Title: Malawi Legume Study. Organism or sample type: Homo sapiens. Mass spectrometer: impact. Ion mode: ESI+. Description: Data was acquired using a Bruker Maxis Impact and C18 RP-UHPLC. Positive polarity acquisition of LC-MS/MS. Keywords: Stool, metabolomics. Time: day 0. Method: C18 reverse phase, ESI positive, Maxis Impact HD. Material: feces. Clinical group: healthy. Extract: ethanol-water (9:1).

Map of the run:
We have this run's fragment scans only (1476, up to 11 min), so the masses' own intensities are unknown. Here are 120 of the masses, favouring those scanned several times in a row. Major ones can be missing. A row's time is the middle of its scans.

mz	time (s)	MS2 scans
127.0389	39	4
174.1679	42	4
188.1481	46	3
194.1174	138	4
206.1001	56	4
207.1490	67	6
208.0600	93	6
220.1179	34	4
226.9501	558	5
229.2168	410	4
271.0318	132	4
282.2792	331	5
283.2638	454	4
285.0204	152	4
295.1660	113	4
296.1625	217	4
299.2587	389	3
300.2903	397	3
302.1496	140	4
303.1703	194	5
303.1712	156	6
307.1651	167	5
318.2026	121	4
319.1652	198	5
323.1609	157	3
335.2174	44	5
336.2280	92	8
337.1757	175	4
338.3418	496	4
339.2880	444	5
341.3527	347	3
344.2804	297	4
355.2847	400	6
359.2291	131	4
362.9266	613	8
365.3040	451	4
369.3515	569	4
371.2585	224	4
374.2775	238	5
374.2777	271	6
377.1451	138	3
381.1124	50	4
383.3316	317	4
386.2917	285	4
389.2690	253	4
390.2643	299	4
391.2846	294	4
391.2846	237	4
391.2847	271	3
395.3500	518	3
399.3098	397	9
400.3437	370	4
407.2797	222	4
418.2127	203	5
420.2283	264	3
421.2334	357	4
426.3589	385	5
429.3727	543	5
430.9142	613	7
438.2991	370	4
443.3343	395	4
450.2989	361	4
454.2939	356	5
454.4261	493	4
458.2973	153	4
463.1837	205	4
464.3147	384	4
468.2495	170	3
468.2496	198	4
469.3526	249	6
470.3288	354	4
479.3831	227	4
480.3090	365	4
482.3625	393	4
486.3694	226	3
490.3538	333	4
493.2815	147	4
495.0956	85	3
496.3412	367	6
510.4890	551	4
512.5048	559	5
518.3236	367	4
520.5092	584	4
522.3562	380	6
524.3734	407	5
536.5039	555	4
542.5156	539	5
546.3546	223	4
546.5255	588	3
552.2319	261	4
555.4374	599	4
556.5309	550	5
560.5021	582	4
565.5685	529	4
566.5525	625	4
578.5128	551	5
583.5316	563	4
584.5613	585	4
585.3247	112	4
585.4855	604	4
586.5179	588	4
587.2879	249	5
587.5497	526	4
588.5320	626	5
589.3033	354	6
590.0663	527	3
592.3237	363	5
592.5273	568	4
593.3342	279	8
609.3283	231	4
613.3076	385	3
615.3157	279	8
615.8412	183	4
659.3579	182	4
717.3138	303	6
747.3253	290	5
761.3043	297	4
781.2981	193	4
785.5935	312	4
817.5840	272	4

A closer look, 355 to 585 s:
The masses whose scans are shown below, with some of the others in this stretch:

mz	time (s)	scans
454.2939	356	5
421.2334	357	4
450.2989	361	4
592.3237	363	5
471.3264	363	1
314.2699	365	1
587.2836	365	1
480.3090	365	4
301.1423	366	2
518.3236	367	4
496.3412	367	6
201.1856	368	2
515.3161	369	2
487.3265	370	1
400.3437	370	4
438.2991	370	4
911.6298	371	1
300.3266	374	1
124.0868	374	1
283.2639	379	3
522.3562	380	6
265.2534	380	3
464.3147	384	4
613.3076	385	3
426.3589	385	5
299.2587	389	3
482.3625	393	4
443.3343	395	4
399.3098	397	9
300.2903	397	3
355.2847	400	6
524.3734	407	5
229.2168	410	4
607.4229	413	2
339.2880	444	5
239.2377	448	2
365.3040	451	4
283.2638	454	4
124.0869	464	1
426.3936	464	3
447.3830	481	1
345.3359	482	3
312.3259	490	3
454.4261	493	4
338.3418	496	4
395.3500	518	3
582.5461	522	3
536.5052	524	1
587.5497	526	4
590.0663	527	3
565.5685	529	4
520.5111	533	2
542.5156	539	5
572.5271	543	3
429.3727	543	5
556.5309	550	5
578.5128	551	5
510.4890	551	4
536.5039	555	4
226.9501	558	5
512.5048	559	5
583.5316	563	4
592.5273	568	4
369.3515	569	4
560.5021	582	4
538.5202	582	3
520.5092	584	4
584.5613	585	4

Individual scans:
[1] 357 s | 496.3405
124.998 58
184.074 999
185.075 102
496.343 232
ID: Ion formula C24H51NO7P+; adduct and structure open. Confidence 0.99. Class: Glycerophospholipids.
Peak formulas, by exact mass: 184.074 C5H15NO4P+; 496.343 precursor

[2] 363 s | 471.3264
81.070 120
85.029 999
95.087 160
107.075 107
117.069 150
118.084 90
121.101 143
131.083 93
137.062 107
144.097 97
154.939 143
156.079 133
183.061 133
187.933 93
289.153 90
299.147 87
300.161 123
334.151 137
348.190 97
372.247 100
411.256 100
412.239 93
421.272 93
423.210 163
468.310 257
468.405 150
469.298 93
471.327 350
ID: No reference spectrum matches. No formula scored well. By mass alone: 121.101 C9H13+, 85.029 C4H5O2+, 81.070 C6H9+.

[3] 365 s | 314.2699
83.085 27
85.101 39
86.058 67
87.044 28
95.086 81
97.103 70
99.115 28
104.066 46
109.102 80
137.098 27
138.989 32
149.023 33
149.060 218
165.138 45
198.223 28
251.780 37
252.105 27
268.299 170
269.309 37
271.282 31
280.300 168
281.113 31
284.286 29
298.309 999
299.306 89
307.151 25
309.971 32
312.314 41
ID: Ion formula C18H36NO3+; adduct and structure open. A better scan would help confirm this. Much of the strong signal is not assigned to this ion.

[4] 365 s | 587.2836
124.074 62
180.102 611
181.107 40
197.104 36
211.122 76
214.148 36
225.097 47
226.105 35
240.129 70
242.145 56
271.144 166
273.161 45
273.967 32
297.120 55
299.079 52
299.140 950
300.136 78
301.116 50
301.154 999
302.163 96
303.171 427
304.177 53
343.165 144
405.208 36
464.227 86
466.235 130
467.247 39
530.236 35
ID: Likely formula C33H38N4O6 ([M+H]+, ion C33H39N4O6+). Confidence 0.90. Class: Tetrapyrroles and derivatives.
Peak formulas, by exact mass: 180.102 C10H14NO2+; 211.122 C14H15N2+; 225.097 C9H13N4O3+; 271.144 C16H19N2O2+; 299.140 C20H17N3+•; 301.116 C16H17N2O4+; 301.154 C17H21N2O3+; 303.171 C17H23N2O3+; 343.165 C19H23N2O4+

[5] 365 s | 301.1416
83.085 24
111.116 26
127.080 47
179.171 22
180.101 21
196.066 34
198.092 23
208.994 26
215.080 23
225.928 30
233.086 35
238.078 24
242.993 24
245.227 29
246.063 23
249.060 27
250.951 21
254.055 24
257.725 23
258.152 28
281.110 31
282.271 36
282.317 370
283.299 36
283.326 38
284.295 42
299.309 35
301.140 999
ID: Ion formula probably C16H22NaO4+. A better scan would help confirm this.

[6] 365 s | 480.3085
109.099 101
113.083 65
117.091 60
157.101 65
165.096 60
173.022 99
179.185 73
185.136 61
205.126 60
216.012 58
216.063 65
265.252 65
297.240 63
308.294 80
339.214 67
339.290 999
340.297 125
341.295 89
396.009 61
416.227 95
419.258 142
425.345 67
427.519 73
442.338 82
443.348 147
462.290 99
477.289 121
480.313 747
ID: Level 3: LPE 18:1 | C23H46NO7P | [M+H]+.
Peak formulas, by exact mass: 117.091 C6H13O2+; 157.101 C12H13+; 216.063 C5H15NO6P+; 265.252 C18H33O+; 308.294 C20H38NO+; 339.290 C21H39O3+; 480.313 precursor

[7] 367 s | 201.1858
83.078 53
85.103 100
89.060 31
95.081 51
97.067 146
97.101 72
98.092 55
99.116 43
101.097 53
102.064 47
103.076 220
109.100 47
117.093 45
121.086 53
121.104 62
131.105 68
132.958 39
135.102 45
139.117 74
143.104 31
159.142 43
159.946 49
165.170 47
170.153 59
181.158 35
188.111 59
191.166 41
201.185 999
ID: Ion formula C12H25O2+; adduct and structure open. A better scan would help confirm this.

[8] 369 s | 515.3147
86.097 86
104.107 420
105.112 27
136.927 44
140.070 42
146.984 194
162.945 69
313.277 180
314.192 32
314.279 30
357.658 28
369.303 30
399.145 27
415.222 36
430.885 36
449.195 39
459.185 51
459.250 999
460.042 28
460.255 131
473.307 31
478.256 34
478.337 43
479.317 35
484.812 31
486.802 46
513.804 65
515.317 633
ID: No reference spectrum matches. No formula scored well. Mass differences fit C4H8 to 459.250. By mass alone: 104.107 C5H14NO+, 86.097 C5H12N+. Often a marker: 104.107 (choline); isomers are possible.

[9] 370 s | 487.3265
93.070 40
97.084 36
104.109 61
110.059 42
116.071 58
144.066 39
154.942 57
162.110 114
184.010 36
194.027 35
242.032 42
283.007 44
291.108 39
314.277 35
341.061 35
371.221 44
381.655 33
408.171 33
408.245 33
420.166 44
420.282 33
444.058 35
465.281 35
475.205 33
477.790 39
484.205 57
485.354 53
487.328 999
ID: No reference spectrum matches. No formula scored well. By mass alone: 144.066 C6H10NO3+, 116.071 C5H10NO2+, 93.070 C7H9+.

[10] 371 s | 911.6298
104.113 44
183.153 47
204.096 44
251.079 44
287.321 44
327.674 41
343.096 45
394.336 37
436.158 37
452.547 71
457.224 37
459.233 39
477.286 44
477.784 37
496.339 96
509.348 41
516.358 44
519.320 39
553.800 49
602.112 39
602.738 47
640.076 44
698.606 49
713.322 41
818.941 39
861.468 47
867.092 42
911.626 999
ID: Ion formula C45H92NaO16+; adduct and structure open. Another ion of the same compound would help confirm this.

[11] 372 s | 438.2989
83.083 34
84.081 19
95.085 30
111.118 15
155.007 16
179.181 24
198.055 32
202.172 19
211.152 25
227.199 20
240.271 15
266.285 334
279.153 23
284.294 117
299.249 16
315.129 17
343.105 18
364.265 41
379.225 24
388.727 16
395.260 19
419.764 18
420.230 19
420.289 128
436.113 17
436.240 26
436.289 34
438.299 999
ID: Ion formula C21H45NO6P+; adduct and structure open.

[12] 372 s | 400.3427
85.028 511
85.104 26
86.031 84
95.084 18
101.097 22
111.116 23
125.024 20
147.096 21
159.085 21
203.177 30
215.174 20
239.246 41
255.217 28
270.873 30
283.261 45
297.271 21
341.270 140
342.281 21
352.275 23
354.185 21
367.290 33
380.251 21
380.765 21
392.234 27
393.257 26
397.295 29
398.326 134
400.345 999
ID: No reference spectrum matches. Tentative formulas, best first: C23H46NO4+ 0.50. By mass alone: 85.028 C4H5O2+.

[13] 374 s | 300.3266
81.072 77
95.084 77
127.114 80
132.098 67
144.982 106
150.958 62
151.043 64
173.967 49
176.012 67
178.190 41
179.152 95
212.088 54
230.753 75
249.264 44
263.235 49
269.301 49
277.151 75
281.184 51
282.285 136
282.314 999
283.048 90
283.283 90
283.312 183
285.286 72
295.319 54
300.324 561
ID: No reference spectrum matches. Tentative formulas, best first: C19H42NO+ 0.33. Mass differences fit H2O to 282.314.

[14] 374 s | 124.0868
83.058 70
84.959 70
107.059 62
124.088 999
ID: Ion formula C6H10N3+; adduct and structure open.

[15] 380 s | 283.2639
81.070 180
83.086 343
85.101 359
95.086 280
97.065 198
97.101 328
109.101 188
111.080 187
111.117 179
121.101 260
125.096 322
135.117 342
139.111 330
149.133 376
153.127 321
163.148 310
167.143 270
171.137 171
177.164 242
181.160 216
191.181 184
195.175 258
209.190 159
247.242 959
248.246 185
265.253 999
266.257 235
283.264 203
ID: Ion formula C18H35O2+; adduct and structure open. Confidence 1.00.
Peak formulas, by exact mass: 81.070 C6H9+; 83.086 C6H11+; 85.101 C6H13+; 95.086 C7H11+; 97.065 C6H9O+; 97.101 C7H13+; 109.101 C8H13+; 111.080 C7H11O+; 111.117 C8H15+; 121.101 C9H13+; 125.096 C8H13O+; 135.117 C10H15+; 139.111 C9H15O+; 149.133 C11H17+; 153.127 C10H17O+; 167.143 C11H19O+; 171.137 C10H19O2+; 195.175 C13H23O+; 209.190 C14H25O+; 247.242 C18H31+; 265.253 C18H33O+; 283.264 precursor

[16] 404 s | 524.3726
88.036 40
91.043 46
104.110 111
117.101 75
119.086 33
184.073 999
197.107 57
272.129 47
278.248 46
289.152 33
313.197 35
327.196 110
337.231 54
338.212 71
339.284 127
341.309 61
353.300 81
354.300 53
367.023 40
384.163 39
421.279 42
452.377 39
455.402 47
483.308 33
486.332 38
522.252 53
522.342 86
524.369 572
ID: Ion formula C26H55NO7P+; adduct and structure open. Confidence 1.00. Class: Glycerophospholipids.
Peak formulas, by exact mass: 184.073 C5H15NO4P+; 278.248 C18H32NO+; 354.300 C21H40NO3+; 524.369 precursor

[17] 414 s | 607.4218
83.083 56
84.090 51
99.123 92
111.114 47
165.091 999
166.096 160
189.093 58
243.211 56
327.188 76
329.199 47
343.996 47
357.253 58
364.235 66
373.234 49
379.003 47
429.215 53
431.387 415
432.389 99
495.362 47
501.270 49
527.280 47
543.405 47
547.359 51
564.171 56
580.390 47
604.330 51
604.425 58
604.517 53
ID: Ion formula C35H59O8+; adduct and structure open. Confidence 0.95.
Peak formulas, by exact mass: 165.091 C10H13O2+; 243.211 C18H27+; 431.387 C29H51O2+; 543.405 C34H55O5+

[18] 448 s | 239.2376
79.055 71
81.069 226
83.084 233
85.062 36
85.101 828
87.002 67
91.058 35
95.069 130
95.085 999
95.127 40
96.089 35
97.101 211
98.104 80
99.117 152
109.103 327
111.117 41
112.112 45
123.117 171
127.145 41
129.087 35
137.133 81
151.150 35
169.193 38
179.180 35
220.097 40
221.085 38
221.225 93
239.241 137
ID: Ion formula C16H31O+; adduct and structure open. Confidence 1.00.
Peak formulas, by exact mass: 79.055 C6H7+; 81.069 C6H9+; 85.101 C6H13+; 95.085 C7H11+; 97.101 C7H13+; 99.117 C7H15+; 111.117 C8H15+; 123.117 C9H15+; 137.133 C10H17+; 221.225 C16H29+

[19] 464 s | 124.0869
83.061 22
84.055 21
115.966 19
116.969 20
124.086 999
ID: Ion formula C6H10N3+; adduct and structure open. Confidence 1.00.
Peak formulas, by exact mass: 83.061 C4H7N2+; 84.055 C3H6N3+; 124.086 precursor

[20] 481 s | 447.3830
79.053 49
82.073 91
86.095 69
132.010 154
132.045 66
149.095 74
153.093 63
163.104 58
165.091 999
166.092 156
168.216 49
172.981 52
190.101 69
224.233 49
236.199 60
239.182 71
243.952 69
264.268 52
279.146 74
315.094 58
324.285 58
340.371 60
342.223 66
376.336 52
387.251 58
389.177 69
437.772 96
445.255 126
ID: Ion formula probably C29H51O3+. Confidence 0.86.
Peak formulas, by exact mass: 165.091 C10H13O2+
Structure candidates for C29H50O3 [M+H]+, most likely first: 13-hydroxy-alpha-tocopherol, Cc1c(C)c2c(c(C)c1O)CCC(C)(CCCC(C)CCCC(C)CCCC(C)CO)O2, p=14%; Cc1c(C)c2c(c(C)c1O)CCC(C)(CCCC(C)CC(O)CC(C)CCCC(C)C)O2, p=13%; Cc1c(C)c2c(c(C)c1O)CCC(C)(CCCC(C)CCCC(C)CCC(O)C(C)C)O2, p=4%; Cc1c(C)c2c(c(C)c1O)CCC(C)(CCCCCCCCCCCCCCCCO)O2, p=4%; none of these, p=65%

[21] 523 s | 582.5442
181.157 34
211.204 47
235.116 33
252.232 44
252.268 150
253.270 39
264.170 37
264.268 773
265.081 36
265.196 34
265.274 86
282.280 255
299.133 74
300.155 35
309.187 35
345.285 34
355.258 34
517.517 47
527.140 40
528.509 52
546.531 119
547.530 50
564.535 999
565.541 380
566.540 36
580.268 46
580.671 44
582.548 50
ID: Likely formula C36H71NO4 ([M+H]+, ion C36H72NO4+). Confidence 0.96.
Peak formulas, by exact mass: 211.204 C14H27O+; 252.232 C16H30NO+; 252.268 C17H34N+; 264.268 C18H34N+; 564.535 C36H70NO3+; 582.548 precursor

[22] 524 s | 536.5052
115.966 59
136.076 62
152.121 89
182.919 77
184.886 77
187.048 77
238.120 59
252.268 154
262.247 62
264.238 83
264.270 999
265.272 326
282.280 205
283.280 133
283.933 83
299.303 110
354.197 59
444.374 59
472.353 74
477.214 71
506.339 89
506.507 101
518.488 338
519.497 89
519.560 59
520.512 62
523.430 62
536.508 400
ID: Lipid: Cer 18:1;O2/16:1 (C34H65NO3, [M+H]+). Double-bond positions are not determined.
Peak formulas, by exact mass: 136.076 C8H10NO+; 252.268 C17H34N+; 282.280 C18H36NO+; 536.508 precursor

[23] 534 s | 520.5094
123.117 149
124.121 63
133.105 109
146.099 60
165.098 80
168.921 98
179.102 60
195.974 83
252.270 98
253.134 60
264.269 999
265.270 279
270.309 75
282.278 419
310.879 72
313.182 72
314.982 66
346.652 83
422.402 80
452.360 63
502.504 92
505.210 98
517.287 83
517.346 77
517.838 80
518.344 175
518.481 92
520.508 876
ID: [M+H-H2O]+ of Cer 18:1;O2/16:0, C34H67NO3 (rule-based lipid annotation).
Peak formulas, by exact mass: 123.117 C9H15+; 264.269 C18H34N+; 282.278 C18H36NO+; 520.508 precursor

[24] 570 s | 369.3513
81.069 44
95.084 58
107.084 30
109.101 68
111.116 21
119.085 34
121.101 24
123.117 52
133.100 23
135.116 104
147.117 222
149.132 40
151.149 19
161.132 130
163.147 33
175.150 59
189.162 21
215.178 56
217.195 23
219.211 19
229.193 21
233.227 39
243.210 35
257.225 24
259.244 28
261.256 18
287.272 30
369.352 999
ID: Ion formula C27H45+; adduct and structure open. Confidence 1.00. Class: Steroids and steroid derivatives.
Peak formulas, by exact mass: 81.069 C6H9+; 95.084 C7H11+; 109.101 C8H13+; 111.116 C8H15+; 119.085 C9H11+; 121.101 C9H13+; 123.117 C9H15+; 133.100 C10H13+; 135.116 C10H15+; 147.117 C11H15+; 149.132 C11H17+; 151.149 C11H19+; 161.132 C12H17+; 163.147 C12H19+; 217.195 C16H25+; 219.211 C16H27+; 243.210 C18H27+; 257.225 C19H29+; 261.256 C19H33+; 287.272 C21H35+; 369.352 precursor

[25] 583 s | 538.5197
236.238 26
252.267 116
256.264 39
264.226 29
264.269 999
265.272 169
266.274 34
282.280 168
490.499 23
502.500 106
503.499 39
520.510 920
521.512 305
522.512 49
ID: The fragments point to ceramide: Cer 18:1;O2/16:0, C34H67NO3, [M+H]+.
Peak formulas, by exact mass: 252.267 C17H34N+; 264.269 C18H34N+; 282.280 C18H36NO+

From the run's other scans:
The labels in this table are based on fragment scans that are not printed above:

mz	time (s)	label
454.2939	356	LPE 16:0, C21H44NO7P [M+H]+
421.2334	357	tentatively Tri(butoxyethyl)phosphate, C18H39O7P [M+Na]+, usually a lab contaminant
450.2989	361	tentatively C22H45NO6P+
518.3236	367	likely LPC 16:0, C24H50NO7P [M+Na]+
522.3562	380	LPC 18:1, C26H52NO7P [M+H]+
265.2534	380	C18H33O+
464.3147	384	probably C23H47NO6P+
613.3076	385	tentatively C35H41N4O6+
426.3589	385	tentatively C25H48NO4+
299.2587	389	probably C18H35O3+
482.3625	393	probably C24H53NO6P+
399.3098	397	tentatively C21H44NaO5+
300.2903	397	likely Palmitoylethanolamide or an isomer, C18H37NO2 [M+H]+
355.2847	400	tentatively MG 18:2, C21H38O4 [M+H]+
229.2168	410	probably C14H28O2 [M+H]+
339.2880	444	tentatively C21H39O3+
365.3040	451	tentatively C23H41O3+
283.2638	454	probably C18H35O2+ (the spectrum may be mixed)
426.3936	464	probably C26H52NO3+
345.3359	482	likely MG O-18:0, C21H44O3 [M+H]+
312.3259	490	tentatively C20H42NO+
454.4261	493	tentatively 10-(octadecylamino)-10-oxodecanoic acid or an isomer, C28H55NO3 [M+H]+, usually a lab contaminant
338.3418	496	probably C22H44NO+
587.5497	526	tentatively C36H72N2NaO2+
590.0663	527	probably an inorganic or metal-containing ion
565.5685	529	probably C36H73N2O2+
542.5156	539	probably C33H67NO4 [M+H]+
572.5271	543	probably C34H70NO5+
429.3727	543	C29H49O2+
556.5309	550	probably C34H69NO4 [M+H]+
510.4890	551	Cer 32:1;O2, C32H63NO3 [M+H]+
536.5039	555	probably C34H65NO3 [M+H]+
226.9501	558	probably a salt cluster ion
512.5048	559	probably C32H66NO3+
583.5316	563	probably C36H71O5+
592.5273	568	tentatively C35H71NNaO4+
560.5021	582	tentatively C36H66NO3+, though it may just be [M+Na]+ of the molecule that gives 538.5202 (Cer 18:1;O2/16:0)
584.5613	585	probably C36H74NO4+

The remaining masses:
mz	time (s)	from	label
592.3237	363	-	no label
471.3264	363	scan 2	no label
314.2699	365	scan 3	probably C18H36NO3+ (the spectrum may be mixed)
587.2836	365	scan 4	probably C33H38N4O6 [M+H]+
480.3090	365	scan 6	LPE 18:1, C23H46NO7P [M+H]+
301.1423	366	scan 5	tentatively C16H22NaO4+
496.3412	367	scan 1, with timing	probably [M+H]+ of the molecule that gives 518.3236 (likely LPC 16:0)
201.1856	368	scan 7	probably C12H25O2+
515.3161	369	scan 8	no label
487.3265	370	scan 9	no label
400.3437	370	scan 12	no label
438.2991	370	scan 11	probably C21H45NO6P+
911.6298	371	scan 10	probably C45H92NaO16+
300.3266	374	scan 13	no label
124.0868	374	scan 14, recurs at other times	probably C6H10N3+ (perhaps background, or a peak's tail)
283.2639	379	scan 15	C18H35O2+
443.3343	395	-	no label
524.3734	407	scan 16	C26H55NO7P+
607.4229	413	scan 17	C35H59O8+
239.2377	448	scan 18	C16H31O+
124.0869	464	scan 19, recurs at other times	C6H10N3+ (perhaps background, or a peak's tail)
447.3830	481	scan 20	tentatively C29H51O3+
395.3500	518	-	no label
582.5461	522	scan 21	probably C36H71NO4 [M+H]+
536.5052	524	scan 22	Cer 18:1;O2/16:1, C34H65NO3 [M+H]+
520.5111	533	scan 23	Cer 18:1;O2/16:0, C34H67NO3 [M+H-H2O]+
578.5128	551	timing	probably [M+Na]+ of the molecule that gives 556.5309 (C34H69NO4)
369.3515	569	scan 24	C27H45+
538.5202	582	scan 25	Cer 18:1;O2/16:0, C34H67NO3 [M+H]+
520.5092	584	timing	probably [M+H-H2O]+ of the molecule that gives 538.5202 (Cer 18:1;O2/16:0)

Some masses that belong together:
- At 367 s, 2 masses probably come from one molecule, likely LPC 16:0 (C24H50NO7P): 518.3236 [M+Na]+ and 496.3412 [M+H]+.
- At 550 s, 2 masses probably come from one molecule, C34H69NO4: 556.5309 [M+H]+ and 578.5128 [M+Na]+.
- At 582 s, 2 masses probably come from one molecule, Cer 18:1;O2/16:0 (C34H67NO3): 538.5202 [M+H]+ and 520.5092 [M+H-H2O]+.